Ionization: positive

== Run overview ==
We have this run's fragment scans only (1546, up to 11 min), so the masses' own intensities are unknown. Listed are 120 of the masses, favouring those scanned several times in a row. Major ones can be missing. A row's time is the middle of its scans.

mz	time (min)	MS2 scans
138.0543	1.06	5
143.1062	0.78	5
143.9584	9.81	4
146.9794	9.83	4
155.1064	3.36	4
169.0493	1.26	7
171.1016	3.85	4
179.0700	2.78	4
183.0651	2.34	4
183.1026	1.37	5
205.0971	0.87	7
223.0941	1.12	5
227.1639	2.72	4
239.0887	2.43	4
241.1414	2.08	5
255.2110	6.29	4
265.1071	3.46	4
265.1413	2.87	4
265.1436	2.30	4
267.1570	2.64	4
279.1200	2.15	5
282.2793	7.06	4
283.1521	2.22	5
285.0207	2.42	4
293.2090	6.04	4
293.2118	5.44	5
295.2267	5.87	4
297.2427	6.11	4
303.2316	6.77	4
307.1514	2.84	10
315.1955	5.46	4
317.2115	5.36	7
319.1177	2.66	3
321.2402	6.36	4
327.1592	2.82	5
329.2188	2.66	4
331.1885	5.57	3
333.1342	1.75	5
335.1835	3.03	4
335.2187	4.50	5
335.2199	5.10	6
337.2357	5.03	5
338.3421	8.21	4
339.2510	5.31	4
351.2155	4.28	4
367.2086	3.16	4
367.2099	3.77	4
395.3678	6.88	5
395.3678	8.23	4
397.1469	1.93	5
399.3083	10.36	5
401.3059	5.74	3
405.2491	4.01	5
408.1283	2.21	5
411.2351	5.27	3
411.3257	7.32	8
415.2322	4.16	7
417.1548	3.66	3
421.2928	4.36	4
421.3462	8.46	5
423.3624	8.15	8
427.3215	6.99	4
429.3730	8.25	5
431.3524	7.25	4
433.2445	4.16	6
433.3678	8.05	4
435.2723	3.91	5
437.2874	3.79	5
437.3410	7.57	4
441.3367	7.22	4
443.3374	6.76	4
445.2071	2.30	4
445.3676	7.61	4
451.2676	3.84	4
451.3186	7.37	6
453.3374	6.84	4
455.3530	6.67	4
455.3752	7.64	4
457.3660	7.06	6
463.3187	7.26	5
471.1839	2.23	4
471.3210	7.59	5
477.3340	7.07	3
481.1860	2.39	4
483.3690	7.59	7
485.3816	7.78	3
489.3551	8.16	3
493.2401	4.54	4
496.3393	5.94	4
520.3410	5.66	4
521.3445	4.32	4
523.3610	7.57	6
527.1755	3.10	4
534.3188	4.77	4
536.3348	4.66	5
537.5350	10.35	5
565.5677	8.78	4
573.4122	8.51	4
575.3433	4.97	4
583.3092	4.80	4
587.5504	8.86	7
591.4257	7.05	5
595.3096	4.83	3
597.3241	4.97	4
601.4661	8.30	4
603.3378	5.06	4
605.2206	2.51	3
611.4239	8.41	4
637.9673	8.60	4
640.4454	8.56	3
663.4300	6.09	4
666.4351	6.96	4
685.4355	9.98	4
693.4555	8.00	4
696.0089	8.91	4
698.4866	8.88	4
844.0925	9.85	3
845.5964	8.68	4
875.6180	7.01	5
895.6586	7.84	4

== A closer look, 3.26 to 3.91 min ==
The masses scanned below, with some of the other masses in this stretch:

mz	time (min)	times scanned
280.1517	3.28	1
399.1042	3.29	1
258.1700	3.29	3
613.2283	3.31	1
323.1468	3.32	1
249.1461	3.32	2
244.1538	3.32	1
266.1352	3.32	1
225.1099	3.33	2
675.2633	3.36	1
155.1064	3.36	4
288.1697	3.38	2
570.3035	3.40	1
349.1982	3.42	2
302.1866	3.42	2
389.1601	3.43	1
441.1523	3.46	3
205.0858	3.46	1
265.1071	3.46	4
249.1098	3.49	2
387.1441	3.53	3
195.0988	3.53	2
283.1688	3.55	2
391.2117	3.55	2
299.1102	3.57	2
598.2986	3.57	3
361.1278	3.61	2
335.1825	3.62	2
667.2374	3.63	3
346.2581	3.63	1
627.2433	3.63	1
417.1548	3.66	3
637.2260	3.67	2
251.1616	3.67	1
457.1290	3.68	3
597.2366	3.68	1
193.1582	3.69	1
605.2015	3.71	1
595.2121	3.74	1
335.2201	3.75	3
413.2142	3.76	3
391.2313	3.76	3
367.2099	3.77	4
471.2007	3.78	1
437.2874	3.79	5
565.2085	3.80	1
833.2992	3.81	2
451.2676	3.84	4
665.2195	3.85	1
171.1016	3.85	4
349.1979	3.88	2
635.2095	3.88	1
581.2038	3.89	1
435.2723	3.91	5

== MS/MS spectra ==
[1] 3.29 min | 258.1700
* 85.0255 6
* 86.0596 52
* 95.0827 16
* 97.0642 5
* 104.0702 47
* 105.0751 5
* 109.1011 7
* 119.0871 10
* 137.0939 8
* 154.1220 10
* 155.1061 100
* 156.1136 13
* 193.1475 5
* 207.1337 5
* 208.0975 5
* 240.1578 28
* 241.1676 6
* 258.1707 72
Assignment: C13H24NO4+; most likely C13H23NO4 as [M+H]+. No structure assigned. Estimated probability 0.84.
Peak formulas, by exact mass: 258.1707 C13H24NO4+ (precursor); 155.1061 C9H15O2+; 154.1220 C9H16NO+; 109.1011 C8H13+; 104.0702 C4H10NO2+; 97.0642 C6H9O+; 86.0596 C4H8NO+

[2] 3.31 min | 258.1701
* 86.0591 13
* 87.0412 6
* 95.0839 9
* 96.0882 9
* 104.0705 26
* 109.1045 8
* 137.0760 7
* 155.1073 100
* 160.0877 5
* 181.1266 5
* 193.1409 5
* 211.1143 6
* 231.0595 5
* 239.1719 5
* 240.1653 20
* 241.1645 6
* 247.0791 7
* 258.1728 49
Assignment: Ion formula probably C13H24NO4+. Estimated probability 0.75.
Peak formulas, by exact mass: 155.1073 C9H15O2+; 104.0705 C4H10NO2+; 86.0591 C4H8NO+

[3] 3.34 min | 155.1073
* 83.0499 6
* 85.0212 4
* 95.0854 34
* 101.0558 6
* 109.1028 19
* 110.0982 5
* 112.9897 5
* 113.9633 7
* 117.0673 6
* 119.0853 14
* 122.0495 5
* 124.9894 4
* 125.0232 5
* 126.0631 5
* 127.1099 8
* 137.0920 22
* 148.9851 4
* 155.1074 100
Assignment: The ion is C9H15O2+. This scan alone may not settle the call.

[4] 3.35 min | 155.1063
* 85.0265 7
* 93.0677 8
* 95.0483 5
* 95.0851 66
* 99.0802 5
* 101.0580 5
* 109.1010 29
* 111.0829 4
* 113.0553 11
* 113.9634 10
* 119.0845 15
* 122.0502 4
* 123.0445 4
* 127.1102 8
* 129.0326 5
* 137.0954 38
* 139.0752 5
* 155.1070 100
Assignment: C9H15O2+; most likely C9H14O2 as [M+H]+. No structure assigned. Estimated probability 0.89. Class: Lactones. This scan alone may not settle the call.
Peak formulas, by exact mass: 155.1070 C9H15O2+ (precursor); 139.0752 C8H11O2+; 137.0954 C9H13O+; 119.0845 C9H11+; 109.1010 C8H13+; 99.0802 C6H11O+; 95.0851 C7H11+; 95.0483 C6H7O+
Ranked candidates for C9H14O2 [M+H]+: 5-pent-1-enyloxolan-2-one, CCCC=CC1CCC(=O)O1 (14%); 5-(3-methylbut-1-enyl)oxolan-2-one, CC(C)C=CC1CCC(=O)O1 (3%); none of these (83%)

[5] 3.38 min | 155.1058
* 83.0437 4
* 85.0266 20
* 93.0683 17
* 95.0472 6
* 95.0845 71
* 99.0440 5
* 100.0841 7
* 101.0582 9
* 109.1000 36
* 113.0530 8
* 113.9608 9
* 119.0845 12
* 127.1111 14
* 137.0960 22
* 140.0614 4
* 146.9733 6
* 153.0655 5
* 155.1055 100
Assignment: C9H15O2+; most likely C9H14O2 as [M+H]+. No structure assigned. This scan alone may not settle the call. Estimated probability 0.82.
Peak formulas, by exact mass: 155.1055 C9H15O2+ (precursor); 137.0960 C9H13O+; 127.1111 C8H15O+; 119.0845 C9H11+; 109.1000 C8H13+; 99.0440 C5H7O2+; 95.0845 C7H11+
Ranked candidates for C9H14O2 [M+H]+: Octahydrocoumarin, trans-(-)-, O=C1CCC2CCCCC2O1 (27%); 5-pent-1-enyloxolan-2-one, CCCC=CC1CCC(=O)O1 (15%); 5-(3-methylbut-1-enyl)oxolan-2-one, CC(C)C=CC1CCC(=O)O1 (4%); none of these (54%)

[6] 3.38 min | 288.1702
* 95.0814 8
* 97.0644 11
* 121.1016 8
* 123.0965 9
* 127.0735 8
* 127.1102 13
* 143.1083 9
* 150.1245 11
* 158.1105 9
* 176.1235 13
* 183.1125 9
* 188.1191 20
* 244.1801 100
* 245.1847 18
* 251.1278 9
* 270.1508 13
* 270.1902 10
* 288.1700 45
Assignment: Neutral losses: CO2 to 244.1801. By mass alone: 121.1016 C9H13+, 97.0644 C6H9O+. Formula candidates: C16H22N3O2+, score 0.19.

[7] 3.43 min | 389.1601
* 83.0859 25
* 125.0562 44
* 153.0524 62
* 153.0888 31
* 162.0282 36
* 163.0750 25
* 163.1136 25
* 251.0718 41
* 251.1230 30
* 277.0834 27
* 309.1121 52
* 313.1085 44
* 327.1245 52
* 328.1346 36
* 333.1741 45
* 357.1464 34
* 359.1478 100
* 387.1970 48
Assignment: Neutral losses: CH2O to 359.1478. By mass alone: 83.0859 C6H11+.

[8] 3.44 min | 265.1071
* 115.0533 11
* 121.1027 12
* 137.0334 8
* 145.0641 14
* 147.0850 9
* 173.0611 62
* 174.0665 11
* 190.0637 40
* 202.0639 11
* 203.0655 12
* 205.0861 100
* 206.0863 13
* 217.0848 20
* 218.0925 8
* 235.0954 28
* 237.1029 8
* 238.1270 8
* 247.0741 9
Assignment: The ion is C14H17O5+. This scan alone may not settle the call. Estimated probability 0.98.
Peak formulas, by exact mass: 235.0954 C13H15O4+; 217.0848 C13H13O3+; 205.0861 C12H13O3+; 145.0641 C10H9O+; 115.0533 C9H7+

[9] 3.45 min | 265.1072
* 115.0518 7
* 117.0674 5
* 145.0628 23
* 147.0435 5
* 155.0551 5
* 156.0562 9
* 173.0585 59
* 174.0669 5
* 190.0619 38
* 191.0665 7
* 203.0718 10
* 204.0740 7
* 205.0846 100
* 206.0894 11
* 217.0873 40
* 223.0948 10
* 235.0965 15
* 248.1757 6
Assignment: The ion is C14H17O5+. This scan alone may not settle the call. Estimated probability 0.98.
Peak formulas, by exact mass: 235.0965 C13H15O4+; 205.0846 C12H13O3+; 190.0619 C11H10O3+•; 173.0585 C11H9O2+; 147.0435 C9H7O2+

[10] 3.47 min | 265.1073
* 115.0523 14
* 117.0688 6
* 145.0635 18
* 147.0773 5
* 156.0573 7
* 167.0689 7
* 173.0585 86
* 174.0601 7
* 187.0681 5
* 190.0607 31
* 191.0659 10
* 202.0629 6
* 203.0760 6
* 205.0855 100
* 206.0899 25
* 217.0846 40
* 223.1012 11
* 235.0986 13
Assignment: The ion is C14H17O5+. This scan alone may not settle the call. Estimated probability 0.96.
Peak formulas, by exact mass: 217.0846 C13H13O3+; 205.0855 C12H13O3+; 173.0585 C11H9O2+; 117.0688 C9H9+

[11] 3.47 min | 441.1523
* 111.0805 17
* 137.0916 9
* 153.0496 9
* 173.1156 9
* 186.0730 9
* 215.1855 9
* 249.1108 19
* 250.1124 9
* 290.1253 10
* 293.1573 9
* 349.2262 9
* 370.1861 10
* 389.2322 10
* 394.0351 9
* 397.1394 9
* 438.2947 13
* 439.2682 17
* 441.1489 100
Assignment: Ion formula probably C22H26NaO8+. This scan alone may not settle the call.

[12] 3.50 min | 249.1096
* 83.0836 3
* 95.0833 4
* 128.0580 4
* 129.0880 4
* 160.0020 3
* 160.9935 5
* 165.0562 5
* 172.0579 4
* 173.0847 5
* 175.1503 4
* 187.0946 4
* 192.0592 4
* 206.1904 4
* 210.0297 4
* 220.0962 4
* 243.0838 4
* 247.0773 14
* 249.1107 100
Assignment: Ion formula probably C12H18NaO4+. This scan alone may not settle the call.

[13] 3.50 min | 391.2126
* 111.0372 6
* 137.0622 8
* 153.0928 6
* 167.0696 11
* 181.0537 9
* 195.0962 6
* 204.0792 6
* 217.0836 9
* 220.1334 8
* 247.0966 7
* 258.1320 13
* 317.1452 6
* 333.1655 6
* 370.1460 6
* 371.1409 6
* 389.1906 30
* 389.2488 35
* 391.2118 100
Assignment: Unassigned.

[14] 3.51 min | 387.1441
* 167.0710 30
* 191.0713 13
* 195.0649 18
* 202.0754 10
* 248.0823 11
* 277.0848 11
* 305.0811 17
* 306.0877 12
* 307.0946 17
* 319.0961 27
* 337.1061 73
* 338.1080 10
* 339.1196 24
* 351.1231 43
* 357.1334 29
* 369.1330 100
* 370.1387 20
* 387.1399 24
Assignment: Ion formula probably C21H23O7+. This scan alone may not settle the call. Estimated probability 0.81.
Peak formulas, by exact mass: 387.1399 C21H23O7+ (precursor); 369.1330 C21H21O6+; 357.1334 C20H21O6+; 351.1231 C21H19O5+; 337.1061 C20H17O5+; 319.0961 C20H15O4+; 307.0946 C19H15O4+; 306.0877 C19H14O4+•; 305.0811 C19H13O4+; 277.0848 C18H13O3+; 248.0823 C17H12O2+•; 195.0649 C10H11O4+

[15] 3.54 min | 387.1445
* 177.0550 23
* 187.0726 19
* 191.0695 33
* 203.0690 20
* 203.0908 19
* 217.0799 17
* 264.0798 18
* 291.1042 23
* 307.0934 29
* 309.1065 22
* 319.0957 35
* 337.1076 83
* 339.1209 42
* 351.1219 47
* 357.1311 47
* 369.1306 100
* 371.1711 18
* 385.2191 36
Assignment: The ion is C21H23O7+. This scan alone may not settle the call.

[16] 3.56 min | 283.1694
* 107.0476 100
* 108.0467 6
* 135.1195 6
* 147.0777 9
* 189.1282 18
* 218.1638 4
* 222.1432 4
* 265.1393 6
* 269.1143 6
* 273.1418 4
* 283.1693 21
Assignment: The ion is C19H23O2+. This scan alone may not settle the call. Some main peaks are unassigned, so the spectrum may be mixed.

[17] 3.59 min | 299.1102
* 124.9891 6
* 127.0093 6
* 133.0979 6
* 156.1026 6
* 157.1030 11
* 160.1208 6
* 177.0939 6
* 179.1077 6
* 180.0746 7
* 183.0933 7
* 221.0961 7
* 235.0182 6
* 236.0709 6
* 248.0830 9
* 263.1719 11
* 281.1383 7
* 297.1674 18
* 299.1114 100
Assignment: Not annotated.

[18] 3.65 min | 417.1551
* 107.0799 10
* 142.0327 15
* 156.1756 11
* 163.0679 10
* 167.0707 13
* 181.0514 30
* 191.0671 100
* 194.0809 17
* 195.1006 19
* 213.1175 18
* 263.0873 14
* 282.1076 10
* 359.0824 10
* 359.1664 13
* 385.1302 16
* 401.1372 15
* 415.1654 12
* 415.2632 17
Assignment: Ion formula probably C22H25O8+. This scan alone may not settle the call. Some main peaks are unassigned, so the spectrum may be mixed.

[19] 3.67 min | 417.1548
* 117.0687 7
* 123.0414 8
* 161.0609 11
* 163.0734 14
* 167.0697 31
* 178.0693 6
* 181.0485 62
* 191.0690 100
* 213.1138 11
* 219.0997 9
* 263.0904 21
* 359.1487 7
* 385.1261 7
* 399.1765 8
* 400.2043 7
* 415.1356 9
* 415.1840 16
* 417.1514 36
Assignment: Ion formula probably C22H25O8+. Estimated probability 0.82.
Peak formulas, by exact mass: 417.1514 C22H25O8+ (precursor); 385.1261 C21H21O7+; 359.1487 C20H23O6+; 263.0904 C14H15O5+; 191.0690 C11H11O3+; 181.0485 C9H9O4+; 167.0697 C9H11O3+; 117.0687 C9H9+

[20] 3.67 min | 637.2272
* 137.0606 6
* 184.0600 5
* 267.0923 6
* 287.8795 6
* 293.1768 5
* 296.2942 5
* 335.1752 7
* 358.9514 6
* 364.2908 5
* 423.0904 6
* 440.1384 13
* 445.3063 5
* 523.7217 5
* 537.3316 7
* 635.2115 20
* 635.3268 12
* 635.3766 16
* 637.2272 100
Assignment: Ion formula probably C32H38NaO12+. This scan alone may not settle the call.

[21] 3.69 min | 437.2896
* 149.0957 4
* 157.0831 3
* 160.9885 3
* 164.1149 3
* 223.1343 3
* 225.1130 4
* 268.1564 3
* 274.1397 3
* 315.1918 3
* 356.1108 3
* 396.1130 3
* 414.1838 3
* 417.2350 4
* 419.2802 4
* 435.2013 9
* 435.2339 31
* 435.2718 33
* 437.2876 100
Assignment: Ion formula probably C25H41O6+.

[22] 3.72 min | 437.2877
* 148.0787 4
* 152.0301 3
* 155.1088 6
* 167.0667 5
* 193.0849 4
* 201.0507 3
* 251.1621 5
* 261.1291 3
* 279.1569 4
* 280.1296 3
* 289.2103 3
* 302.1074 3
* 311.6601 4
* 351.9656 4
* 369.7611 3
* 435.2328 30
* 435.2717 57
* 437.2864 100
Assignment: Ion formula probably C25H41O6+. This scan alone may not settle the call.

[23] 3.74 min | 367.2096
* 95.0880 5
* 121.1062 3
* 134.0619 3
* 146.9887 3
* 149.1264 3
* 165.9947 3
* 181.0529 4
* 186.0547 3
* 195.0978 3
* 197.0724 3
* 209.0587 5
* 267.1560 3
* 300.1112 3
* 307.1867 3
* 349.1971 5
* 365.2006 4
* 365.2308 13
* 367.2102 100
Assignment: Ion formula probably C18H32NaO6+.

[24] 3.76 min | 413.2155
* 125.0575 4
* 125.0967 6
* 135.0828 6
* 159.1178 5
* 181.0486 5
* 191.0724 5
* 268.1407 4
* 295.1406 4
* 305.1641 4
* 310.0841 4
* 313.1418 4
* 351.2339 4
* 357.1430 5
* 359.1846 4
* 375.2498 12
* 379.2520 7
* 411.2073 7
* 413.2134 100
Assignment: Neutral losses: 3 H2O to 359.1846.

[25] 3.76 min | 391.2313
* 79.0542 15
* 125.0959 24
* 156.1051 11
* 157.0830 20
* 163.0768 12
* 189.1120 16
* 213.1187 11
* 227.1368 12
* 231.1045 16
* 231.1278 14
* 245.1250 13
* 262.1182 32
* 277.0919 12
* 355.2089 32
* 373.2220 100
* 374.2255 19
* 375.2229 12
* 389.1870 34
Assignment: Ion formula probably C18H32N4NaO4+. Estimated probability 0.51.
Peak formulas, by exact mass: 373.2220 C18H30N4NaO3+; 262.1182 C13H19NaO4+•; 227.1368 C9H20N2NaO3+; 189.1120 C9H17O4+; 157.0830 C6H14NaO3+; 125.0959 C8H13O+; 79.0542 C6H7+

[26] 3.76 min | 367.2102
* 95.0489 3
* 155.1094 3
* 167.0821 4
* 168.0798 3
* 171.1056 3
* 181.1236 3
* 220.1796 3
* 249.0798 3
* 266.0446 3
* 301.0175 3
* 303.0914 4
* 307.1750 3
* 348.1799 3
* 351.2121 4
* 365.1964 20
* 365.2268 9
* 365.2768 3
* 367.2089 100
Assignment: Ion formula probably C18H32NaO6+. This scan alone may not settle the call.

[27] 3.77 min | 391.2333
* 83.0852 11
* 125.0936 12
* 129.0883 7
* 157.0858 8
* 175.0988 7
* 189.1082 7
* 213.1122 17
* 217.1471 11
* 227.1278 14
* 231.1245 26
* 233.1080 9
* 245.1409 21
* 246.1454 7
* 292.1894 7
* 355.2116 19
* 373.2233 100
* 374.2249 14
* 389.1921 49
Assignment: Ion formula probably C19H35O8+. This scan alone may not settle the call.

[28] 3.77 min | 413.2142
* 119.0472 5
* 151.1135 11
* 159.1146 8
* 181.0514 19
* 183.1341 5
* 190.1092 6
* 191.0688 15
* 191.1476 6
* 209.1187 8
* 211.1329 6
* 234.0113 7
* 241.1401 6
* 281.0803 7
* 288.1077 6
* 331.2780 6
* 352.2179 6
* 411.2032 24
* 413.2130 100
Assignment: The ion is C19H34NaO8+. This ion alone may not settle the call.

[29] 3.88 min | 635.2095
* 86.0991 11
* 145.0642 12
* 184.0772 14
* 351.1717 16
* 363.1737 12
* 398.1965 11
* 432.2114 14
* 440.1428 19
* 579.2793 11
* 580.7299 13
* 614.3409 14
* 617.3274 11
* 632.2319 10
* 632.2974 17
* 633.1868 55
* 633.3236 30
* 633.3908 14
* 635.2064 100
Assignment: Ion formula probably C32H36NaO12+.

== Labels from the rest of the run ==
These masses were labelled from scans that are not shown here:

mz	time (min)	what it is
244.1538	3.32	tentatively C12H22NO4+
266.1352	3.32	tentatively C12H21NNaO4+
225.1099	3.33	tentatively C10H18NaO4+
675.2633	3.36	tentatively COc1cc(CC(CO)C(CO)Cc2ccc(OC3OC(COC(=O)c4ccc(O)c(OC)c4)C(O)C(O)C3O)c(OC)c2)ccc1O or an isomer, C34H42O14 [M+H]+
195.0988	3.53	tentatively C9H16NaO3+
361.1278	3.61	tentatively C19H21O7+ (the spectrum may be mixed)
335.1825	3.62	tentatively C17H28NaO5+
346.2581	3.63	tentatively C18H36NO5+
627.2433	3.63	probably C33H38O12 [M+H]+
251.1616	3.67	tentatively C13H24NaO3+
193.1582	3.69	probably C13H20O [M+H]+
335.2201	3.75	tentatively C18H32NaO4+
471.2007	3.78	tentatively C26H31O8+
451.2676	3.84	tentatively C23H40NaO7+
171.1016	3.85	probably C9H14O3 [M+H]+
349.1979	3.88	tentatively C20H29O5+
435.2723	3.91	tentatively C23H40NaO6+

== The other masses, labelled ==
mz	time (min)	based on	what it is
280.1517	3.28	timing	probably [M+Na]+ of the molecule that gives 258.1700 (C13H23NO4)
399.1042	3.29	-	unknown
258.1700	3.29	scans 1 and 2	probably C13H23NO4 [M+H]+
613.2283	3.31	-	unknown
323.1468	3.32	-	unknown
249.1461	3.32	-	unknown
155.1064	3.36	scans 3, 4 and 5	probably C9H14O2 [M+H]+
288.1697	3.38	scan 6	unknown
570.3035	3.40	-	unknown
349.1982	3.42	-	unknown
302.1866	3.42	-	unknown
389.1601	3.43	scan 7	unknown
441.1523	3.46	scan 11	tentatively C22H26NaO8+
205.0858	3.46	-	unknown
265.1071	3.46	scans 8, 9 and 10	probably C14H17O5+
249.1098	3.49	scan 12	tentatively C12H18NaO4+
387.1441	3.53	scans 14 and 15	tentatively C21H23O7+
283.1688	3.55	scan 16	probably C19H23O2+ (the spectrum may be mixed)
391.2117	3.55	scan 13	unknown
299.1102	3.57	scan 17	unknown
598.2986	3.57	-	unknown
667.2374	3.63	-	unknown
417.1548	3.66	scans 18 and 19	tentatively C22H25O8+ (the spectrum may be mixed)
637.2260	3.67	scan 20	tentatively C32H38NaO12+
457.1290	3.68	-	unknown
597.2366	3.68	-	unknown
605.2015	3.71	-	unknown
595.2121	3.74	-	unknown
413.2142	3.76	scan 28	probably C19H34NaO8+
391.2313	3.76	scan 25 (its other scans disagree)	tentatively C18H32N4NaO4+
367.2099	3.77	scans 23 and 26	tentatively C18H32NaO6+
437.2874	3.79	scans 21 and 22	tentatively C25H41O6+
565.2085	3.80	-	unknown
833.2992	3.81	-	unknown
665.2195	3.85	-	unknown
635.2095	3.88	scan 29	tentatively C32H36NaO12+
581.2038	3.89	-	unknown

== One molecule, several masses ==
- At 3.29 min, 2 masses probably come from one molecule, C13H23NO4: 258.1700 [M+H]+ and 280.1517 [M+Na]+.